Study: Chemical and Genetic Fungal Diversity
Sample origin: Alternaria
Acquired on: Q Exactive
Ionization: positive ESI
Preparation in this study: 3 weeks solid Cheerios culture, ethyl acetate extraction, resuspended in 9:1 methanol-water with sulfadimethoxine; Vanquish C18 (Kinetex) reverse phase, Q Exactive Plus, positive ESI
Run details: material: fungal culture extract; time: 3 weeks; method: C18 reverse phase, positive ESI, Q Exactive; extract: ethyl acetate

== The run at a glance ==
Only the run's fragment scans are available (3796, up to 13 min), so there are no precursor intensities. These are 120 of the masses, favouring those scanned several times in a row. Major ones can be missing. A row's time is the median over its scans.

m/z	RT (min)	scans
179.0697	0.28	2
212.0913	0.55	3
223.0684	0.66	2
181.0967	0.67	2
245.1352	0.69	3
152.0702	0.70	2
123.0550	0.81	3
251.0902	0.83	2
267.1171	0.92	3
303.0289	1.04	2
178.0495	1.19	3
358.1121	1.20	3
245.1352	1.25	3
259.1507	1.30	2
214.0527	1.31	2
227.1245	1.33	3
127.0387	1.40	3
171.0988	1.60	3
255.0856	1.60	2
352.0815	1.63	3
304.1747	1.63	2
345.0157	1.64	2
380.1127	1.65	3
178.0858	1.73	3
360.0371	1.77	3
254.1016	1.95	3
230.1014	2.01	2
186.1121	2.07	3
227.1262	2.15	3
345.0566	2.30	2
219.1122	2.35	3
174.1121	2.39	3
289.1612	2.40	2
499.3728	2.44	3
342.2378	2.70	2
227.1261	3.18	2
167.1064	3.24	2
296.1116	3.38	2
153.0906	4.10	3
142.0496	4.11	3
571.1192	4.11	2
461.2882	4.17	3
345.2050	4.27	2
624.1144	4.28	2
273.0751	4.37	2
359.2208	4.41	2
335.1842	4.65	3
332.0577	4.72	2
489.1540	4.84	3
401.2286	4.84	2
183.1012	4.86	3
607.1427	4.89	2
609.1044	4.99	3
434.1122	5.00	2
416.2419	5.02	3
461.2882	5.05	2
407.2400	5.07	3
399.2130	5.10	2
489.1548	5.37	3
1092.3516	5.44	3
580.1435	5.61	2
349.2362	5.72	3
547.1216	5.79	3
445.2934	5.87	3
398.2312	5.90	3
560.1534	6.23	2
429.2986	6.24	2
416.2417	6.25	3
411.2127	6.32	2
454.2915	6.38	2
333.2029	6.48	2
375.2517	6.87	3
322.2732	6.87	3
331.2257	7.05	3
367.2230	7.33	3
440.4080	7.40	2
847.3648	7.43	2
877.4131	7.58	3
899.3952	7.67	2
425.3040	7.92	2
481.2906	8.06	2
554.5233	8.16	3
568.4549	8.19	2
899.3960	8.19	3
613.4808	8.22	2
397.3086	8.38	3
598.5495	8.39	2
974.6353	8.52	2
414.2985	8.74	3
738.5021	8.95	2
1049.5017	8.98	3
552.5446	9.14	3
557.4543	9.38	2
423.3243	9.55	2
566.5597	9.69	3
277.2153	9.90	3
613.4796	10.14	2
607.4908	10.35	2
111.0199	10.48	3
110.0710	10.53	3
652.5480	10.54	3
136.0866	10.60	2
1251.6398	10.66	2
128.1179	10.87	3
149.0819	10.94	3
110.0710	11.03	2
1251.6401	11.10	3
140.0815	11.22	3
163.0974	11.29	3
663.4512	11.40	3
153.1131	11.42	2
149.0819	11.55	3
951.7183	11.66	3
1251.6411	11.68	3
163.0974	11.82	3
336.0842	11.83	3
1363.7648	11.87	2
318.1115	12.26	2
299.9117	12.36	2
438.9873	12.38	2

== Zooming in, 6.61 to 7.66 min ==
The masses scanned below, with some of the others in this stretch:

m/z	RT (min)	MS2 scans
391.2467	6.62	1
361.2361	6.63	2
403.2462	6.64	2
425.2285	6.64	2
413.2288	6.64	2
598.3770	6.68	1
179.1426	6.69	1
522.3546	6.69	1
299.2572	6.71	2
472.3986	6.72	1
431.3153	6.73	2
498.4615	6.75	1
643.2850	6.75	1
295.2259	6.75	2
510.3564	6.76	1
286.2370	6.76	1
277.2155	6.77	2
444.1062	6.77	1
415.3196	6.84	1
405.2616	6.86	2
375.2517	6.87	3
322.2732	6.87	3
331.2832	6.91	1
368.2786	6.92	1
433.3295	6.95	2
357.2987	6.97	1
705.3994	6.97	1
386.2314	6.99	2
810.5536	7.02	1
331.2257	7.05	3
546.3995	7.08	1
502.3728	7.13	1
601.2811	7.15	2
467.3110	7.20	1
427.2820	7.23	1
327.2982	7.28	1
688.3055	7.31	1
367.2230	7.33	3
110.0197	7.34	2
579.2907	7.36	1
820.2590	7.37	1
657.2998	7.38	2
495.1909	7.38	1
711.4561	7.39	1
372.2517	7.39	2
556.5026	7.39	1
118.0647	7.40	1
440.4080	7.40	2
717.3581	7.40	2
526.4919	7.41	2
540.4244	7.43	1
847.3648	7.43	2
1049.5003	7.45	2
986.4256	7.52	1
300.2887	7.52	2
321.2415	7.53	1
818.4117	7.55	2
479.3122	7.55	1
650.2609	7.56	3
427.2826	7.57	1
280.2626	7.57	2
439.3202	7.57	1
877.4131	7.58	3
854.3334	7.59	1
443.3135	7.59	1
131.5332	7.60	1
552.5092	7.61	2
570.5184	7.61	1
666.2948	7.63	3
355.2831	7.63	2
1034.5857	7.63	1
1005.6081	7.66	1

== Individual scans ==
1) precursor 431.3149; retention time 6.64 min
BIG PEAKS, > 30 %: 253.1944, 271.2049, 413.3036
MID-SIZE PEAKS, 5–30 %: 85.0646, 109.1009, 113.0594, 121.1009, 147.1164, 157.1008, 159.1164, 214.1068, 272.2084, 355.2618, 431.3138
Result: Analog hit: diosgenin | CC1CCC2(OC1)OC1CC3C4CC=C5CC(O)CCC5(C)C4CCC3(C)C1C2C | [M+H]+ | delta +15.9949 | +O. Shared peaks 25, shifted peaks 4. So [M+H]+ of C27H42O4. The formula is firmer than the structure.
Peaks:
m/z 431.3138 precursor
m/z 271.2049 C19H27O+
m/z 253.1944 C19H25+
m/z 159.1164 C12H15+
m/z 157.1008 C12H13+
m/z 147.1164 C11H15+
m/z 121.1009 C9H13+
m/z 109.1009 C8H13+

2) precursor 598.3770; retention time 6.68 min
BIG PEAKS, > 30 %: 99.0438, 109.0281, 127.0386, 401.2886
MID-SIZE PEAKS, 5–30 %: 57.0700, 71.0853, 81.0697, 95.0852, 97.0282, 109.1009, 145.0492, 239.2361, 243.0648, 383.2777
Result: Ion C28H56NO12+, likely [M+NH4]+ of C28H52O12; structure open. Estimated probability 0.97.
Peaks:
m/z 401.2886 C22H41O6+
m/z 243.0648 C14H11O4+
m/z 239.2361 C16H31O+
m/z 145.0492 C6H9O4+
m/z 127.0386 C6H7O3+
m/z 109.1009 C8H13+
m/z 109.0281 C6H5O2+
m/z 99.0438 C5H7O2+
m/z 97.0282 C5H5O2+
m/z 95.0852 C7H11+
m/z 81.0697 C6H9+
m/z 71.0853 C5H11+
m/z 57.0700 C4H9+

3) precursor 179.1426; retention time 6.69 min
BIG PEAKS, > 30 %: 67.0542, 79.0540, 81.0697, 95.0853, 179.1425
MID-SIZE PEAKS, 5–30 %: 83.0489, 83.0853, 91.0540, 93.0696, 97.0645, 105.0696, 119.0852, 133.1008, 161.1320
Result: Ion formula C12H19O+; adduct and structure open. Estimated probability 1.00.
Peaks:
m/z 179.1425 precursor
m/z 161.1320 C12H17+ (H2O lost)
m/z 133.1008 C10H13+ (C2H6O lost)
m/z 119.0852 C9H11+ (C3H8O lost)
m/z 105.0696 C8H9+ (C4H10O lost)
m/z 97.0645 C6H9O+ (C6H10 lost)
m/z 95.0853 C7H11+ (C5H8O lost)
m/z 93.0696 C7H9+ (C5H10O lost)
m/z 91.0540 C7H7+ (C5H12O lost)
m/z 83.0853 C6H11+ (C6H8O lost)
m/z 83.0489 C5H7O+ (C7H12 lost)
m/z 81.0697 C6H9+ (C6H10O lost)
m/z 79.0540 C6H7+
m/z 67.0542 C5H7+

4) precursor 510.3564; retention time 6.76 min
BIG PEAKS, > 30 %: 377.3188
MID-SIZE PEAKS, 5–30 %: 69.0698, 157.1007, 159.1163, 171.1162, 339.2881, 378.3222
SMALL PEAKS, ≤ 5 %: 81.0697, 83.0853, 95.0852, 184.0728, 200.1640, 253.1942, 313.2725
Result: Best ion formula, uncertain: C32H48NO4+. Estimated probability 0.88.
Peaks:
m/z 377.3188 C28H41+
m/z 339.2881 C21H39O3+
m/z 313.2725 C19H37O3+
m/z 171.1162 C13H15+
m/z 159.1163 C12H15+
m/z 157.1007 C12H13+
m/z 83.0853 C6H11+
m/z 69.0698 C5H9+

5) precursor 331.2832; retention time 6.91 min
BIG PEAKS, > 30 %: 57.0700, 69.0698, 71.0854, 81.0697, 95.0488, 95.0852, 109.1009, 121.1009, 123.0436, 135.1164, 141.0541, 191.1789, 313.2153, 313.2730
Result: Ion C19H39O4+, likely [M+H]+ of C19H38O4; structure open. Estimated probability 1.00.
Peaks:
m/z 313.2730 C19H37O3+ (H2O lost)
m/z 135.1164 C10H15+
m/z 121.1009 C9H13+
m/z 109.1009 C8H13+
m/z 95.0852 C7H11+
m/z 95.0488 C6H7O+
m/z 81.0697 C6H9+
m/z 71.0854 C5H11+
m/z 69.0698 C5H9+
m/z 57.0700 C4H9+

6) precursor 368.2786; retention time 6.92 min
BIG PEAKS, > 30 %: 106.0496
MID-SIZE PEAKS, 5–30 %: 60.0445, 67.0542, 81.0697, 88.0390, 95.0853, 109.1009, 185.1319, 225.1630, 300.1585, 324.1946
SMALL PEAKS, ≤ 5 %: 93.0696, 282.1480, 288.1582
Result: Ion formula C21H38NO4+; adduct and structure open. Estimated probability 1.00.
Peaks:
m/z 185.1319 C14H17+
m/z 109.1009 C8H13+
m/z 106.0496 C3H8NO3+
m/z 95.0853 C7H11+
m/z 93.0696 C7H9+
m/z 88.0390 C3H6NO2+
m/z 81.0697 C6H9+
m/z 67.0542 C5H7+
m/z 60.0445 C2H6NO+

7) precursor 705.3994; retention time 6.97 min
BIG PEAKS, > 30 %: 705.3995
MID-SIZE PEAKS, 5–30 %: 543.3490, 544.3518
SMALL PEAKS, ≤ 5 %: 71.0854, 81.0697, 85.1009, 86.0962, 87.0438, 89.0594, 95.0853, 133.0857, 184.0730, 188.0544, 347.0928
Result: Ion C33H62NaO14+, likely [M+Na]+ of C33H62O14; structure open. Estimated probability 0.94. Class: Glycerolipids.
Peaks:
m/z 705.3995 precursor
m/z 543.3490 C27H52NaO9+
m/z 347.0928 C12H20NaO10+
m/z 133.0857 C6H13O3+
m/z 89.0594 C4H9O2+
m/z 71.0854 C5H11+

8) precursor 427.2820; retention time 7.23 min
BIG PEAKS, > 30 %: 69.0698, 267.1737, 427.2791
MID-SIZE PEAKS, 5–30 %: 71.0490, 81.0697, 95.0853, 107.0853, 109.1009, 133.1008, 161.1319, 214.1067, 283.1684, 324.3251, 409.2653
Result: Small ions: 161.1319 C12H17+, 133.1008 C10H13+, 109.1009 C8H13+, 107.0853 C8H11+, 95.0853 C7H11+, 81.0697 C6H9+, 71.0490 C4H7O+, 69.0698 C5H9+. Tentative formulas, best first: C27H39O4+ 0.20.

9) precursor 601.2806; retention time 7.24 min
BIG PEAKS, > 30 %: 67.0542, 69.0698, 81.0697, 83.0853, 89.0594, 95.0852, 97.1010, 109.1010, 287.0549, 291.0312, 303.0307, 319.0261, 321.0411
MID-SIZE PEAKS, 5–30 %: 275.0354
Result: Small ions: 109.1010 C8H13+, 97.1010 C7H13+, 95.0852 C7H11+, 89.0594 C4H9O2+, 83.0853 C6H11+, 81.0697 C6H9+, 69.0698 C5H9+, 67.0542 C5H7+. Commonly read as 89.0594 (polyethylene glycol unit), though other structures fit.

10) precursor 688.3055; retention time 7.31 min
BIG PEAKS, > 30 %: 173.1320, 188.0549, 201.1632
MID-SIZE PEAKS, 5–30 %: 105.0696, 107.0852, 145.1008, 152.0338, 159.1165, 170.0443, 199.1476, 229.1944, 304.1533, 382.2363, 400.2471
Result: Small ions: 173.1320 C13H17+, 170.0443 C7H8NO4+, 159.1165 C12H15+, 145.1008 C11H13+, 107.0852 C8H11+, 105.0696 C8H9+. Tentative formulas, best first: C34H46N3O12+ 0.16.

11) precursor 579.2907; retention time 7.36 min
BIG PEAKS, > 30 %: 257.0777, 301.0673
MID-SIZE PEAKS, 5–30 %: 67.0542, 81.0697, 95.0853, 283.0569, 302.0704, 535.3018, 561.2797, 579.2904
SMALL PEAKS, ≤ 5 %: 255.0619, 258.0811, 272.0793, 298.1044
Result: Best ion formula, uncertain: C32H44NaO8+. Estimated probability 0.63.
Peaks:
m/z 579.2904 precursor
m/z 561.2797 C32H42NaO7+ (H2O lost)
m/z 535.3018 C31H44NaO6+ (CO2 lost)
m/z 301.0673 C14H14NaO6+
m/z 283.0569 C14H12NaO5+
m/z 257.0777 C13H14NaO4+
m/z 255.0619 C13H12NaO4+
m/z 95.0853 C7H11+
m/z 81.0697 C6H9+
m/z 67.0542 C5H7+

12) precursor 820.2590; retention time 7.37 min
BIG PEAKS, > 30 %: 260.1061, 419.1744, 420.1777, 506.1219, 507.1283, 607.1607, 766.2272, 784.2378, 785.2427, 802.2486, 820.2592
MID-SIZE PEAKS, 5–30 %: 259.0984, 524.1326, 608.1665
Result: Precursor loses H2O to 802.2486, 2 H2O to 784.2378, 3 H2O to 766.2272.

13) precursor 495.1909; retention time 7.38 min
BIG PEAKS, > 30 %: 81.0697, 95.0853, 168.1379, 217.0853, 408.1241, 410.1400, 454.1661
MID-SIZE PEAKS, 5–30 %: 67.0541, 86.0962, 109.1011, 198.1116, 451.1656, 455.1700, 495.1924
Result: Small ions: 168.1379 C10H18NO+, 109.1011 C8H13+, 95.0853 C7H11+, 86.0962 C5H12N+, 81.0697 C6H9+, 67.0541 C5H7+. Commonly read as 86.0962 (leucine or isoleucine immonium), though other structures fit.

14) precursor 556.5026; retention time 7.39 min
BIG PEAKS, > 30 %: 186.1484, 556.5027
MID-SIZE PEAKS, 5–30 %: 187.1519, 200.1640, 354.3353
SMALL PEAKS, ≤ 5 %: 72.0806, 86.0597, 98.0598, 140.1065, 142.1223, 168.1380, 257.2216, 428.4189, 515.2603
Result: Tentative formulas, best first: C32H66N3O4+ 0.24.

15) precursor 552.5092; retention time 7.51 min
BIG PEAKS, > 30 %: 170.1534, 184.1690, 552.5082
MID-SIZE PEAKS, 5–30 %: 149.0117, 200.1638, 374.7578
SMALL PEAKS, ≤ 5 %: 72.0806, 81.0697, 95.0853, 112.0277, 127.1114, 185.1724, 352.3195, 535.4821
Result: Best ion formula, uncertain: C33H66N3O3+. This scan alone may not settle the call. Estimated probability 0.70.
Peaks:
m/z 552.5082 precursor
m/z 535.4821 C33H63N2O3+ (NH3 lost)
m/z 352.3195 C22H42NO2+
m/z 200.1638 C11H22NO2+
m/z 184.1690 C11H22NO+
m/z 170.1534 C10H20NO+
m/z 127.1114 C8H15O+
m/z 95.0853 C7H11+
m/z 81.0697 C6H9+
m/z 72.0806 C4H10N+

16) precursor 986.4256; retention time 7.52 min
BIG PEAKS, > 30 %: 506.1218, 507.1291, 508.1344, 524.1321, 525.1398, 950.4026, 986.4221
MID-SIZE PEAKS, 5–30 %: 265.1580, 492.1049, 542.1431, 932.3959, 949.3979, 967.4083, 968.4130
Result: Precursor loses H2O to 968.4130, 2 H2O to 950.4026, 3 H2O to 932.3959.

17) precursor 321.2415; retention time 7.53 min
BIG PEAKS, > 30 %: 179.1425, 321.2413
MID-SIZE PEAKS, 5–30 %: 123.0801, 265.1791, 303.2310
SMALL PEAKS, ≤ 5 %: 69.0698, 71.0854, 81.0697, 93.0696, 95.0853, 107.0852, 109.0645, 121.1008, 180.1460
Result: A weak lead: FA 20:4;O, C20H32O3, [M+H]+. Estimated probability 0.53.
Peaks:
m/z 321.2413 precursor
m/z 303.2310 C20H31O2+ (H2O lost)
m/z 265.1791 C16H25O3+ (C4H8 lost)
m/z 179.1425 C12H19O+
m/z 123.0801 C8H11O+
m/z 121.1008 C9H13+
m/z 109.0645 C7H9O+
m/z 107.0852 C8H11+
m/z 95.0853 C7H11+
m/z 93.0696 C7H9+
m/z 81.0697 C6H9+
m/z 71.0854 C5H11+
m/z 69.0698 C5H9+

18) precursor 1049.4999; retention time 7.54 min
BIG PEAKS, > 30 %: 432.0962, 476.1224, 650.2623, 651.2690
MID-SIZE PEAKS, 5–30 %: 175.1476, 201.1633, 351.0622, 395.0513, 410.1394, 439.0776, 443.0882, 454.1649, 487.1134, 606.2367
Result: Unassigned.

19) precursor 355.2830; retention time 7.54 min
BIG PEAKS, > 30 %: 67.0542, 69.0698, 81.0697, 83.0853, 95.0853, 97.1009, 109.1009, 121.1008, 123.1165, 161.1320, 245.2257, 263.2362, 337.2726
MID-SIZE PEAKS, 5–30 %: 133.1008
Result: Ion C21H39O4+, likely [M+H]+ of C21H38O4; structure open. Estimated probability 0.97.
Peaks:
m/z 337.2726 C21H37O3+ (H2O lost)
m/z 263.2362 C18H31O+ (C3H8O3 lost)
m/z 245.2257 C18H29+
m/z 161.1320 C12H17+
m/z 133.1008 C10H13+
m/z 123.1165 C9H15+
m/z 121.1008 C9H13+
m/z 109.1009 C8H13+
m/z 97.1009 C7H13+
m/z 95.0853 C7H11+
m/z 83.0853 C6H11+
m/z 81.0697 C6H9+
m/z 69.0698 C5H9+
m/z 67.0542 C5H7+

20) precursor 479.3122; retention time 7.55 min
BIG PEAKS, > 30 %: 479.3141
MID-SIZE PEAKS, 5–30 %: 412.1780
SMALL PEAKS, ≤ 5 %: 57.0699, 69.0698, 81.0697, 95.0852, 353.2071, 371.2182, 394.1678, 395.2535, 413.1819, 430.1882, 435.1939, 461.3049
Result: Best ion formula, uncertain: C29H44NaO4+. This scan alone may not settle the call.

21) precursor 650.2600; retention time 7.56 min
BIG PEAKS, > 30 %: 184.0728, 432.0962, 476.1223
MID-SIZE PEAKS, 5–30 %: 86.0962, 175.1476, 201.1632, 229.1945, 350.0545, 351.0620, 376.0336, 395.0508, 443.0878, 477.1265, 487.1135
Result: Small ions: 86.0962 C5H12N+.

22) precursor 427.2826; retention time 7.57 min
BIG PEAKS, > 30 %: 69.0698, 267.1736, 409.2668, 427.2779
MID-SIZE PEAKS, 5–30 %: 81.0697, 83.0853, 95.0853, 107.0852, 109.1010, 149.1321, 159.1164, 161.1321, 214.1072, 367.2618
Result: Precursor loses C2H4O2 to 367.2618. Small ions: 161.1321 C12H17+, 159.1164 C12H15+, 149.1321 C11H17+, 109.1010 C8H13+, 107.0852 C8H11+, 95.0853 C7H11+, 83.0853 C6H11+, 81.0697 C6H9+, 69.0698 C5H9+.

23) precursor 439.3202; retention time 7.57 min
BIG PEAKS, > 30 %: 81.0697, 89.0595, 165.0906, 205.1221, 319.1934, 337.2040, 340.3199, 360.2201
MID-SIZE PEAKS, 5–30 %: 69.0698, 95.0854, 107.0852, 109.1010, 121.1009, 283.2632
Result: Best ion formula, uncertain: C29H43O3+. This scan alone may not settle the call. Estimated probability 0.73.
Peaks:
m/z 283.2632 C18H35O2+
m/z 205.1221 C13H17O2+
m/z 165.0906 C10H13O2+
m/z 121.1009 C9H13+
m/z 109.1010 C8H13+
m/z 107.0852 C8H11+
m/z 95.0854 C7H11+
m/z 81.0697 C6H9+
m/z 69.0698 C5H9+

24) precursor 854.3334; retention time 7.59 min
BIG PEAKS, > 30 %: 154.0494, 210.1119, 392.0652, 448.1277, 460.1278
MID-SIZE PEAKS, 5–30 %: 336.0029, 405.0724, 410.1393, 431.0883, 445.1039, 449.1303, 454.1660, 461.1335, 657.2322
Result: Small ions: 154.0494 C7H8NO3+.

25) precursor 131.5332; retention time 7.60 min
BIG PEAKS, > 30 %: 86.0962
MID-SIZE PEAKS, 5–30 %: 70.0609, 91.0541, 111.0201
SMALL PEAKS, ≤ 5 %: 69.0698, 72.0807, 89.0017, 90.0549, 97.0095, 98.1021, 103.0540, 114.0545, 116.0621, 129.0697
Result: Unknown.

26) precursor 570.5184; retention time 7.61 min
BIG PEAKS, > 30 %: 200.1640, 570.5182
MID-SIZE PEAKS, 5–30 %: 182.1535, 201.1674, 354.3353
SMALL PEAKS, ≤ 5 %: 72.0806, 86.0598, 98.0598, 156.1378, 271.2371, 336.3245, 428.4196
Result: Tentative formulas, best first: C33H68N3O4+ 0.27.

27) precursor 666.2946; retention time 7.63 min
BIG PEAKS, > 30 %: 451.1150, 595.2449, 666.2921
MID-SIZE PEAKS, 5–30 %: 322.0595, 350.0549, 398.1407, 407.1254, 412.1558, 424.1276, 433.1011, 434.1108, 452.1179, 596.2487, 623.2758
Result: No confident match or formula.

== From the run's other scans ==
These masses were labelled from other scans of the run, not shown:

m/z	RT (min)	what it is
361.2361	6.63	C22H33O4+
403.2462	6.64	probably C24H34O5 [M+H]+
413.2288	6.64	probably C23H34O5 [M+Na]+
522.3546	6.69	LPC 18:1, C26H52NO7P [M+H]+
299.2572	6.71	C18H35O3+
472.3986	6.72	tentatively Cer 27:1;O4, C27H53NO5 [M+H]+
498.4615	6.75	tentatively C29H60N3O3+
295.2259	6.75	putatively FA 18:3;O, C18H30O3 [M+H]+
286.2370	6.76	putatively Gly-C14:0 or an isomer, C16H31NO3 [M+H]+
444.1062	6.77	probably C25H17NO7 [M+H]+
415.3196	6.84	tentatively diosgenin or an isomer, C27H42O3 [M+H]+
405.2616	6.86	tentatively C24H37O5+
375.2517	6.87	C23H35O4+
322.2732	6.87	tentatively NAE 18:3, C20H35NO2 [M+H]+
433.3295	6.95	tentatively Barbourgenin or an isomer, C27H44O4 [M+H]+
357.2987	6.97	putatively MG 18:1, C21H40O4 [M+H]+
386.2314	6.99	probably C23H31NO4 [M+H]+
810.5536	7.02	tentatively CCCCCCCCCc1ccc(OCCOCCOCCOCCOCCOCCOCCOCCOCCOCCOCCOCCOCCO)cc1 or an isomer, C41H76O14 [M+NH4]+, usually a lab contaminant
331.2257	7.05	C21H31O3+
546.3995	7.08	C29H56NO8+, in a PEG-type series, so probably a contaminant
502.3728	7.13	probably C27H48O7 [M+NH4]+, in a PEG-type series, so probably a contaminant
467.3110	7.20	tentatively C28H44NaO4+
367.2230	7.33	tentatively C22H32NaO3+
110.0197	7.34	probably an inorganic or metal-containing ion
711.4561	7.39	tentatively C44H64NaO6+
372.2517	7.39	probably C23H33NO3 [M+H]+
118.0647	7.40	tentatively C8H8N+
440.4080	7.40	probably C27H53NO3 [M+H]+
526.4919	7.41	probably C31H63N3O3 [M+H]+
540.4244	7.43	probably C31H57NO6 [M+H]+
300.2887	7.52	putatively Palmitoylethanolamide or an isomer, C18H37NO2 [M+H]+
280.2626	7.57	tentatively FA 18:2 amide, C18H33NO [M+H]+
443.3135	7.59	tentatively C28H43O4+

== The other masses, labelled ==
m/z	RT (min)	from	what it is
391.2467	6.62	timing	probably [M+H]+ of the molecule that gives 413.2288 (C23H34O5)
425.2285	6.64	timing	probably [M+Na]+ of the molecule that gives 403.2462 (C24H34O5)
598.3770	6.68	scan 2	probably C28H52O12 [M+NH4]+
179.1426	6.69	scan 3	C12H19O+
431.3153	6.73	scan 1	probably C27H42O4 [M+H]+
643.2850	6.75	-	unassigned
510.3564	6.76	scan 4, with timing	tentatively C32H48NO4+, though it may just be [M+K]+ of the molecule that gives 472.3986 (tentatively Cer 27:1;O4)
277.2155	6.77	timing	probably [M+H-H2O]+ of the molecule that gives 295.2259 (putatively FA 18:3;O)
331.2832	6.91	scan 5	probably C19H38O4 [M+H]+
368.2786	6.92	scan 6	C21H38NO4+
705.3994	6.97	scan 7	probably C33H62O14 [M+Na]+
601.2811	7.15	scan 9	unassigned
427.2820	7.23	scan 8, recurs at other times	unassigned (perhaps background, or a peak's tail)
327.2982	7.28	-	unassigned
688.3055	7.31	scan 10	unassigned
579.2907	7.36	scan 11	tentatively C32H44NaO8+
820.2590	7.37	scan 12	unassigned
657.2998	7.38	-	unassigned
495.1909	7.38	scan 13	unassigned
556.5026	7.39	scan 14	unassigned
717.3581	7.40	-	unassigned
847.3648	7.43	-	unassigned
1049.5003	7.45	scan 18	unassigned
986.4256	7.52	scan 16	unassigned
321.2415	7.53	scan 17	tentatively FA 20:4;O, C20H32O3 [M+H]+
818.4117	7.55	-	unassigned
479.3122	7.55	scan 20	tentatively C29H44NaO4+
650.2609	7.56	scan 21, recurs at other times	unassigned (perhaps background, or a peak's tail)
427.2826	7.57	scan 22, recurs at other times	unassigned (perhaps background, or a peak's tail)
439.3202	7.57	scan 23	tentatively C29H43O3+
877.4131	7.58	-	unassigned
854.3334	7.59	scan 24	unassigned
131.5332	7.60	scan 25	unassigned
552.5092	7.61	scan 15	tentatively C33H66N3O3+
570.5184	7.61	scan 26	unassigned
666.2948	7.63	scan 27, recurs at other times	unassigned (perhaps background, or a peak's tail)
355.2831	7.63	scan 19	probably C21H38O4 [M+H]+
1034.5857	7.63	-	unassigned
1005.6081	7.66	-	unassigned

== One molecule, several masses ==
- At 6.64 min, 2 masses probably come from one molecule, C24H34O5: 403.2462 [M+H]+ and 425.2285 [M+Na]+.
- At 6.64 min, 2 masses probably come from one molecule, C23H34O5: 413.2288 [M+Na]+ and 391.2467 [M+H]+.
- At 6.75 min, 2 masses probably come from one molecule, putatively FA 18:3;O (C18H30O3): 295.2259 [M+H]+ and 277.2155 [M+H-H2O]+.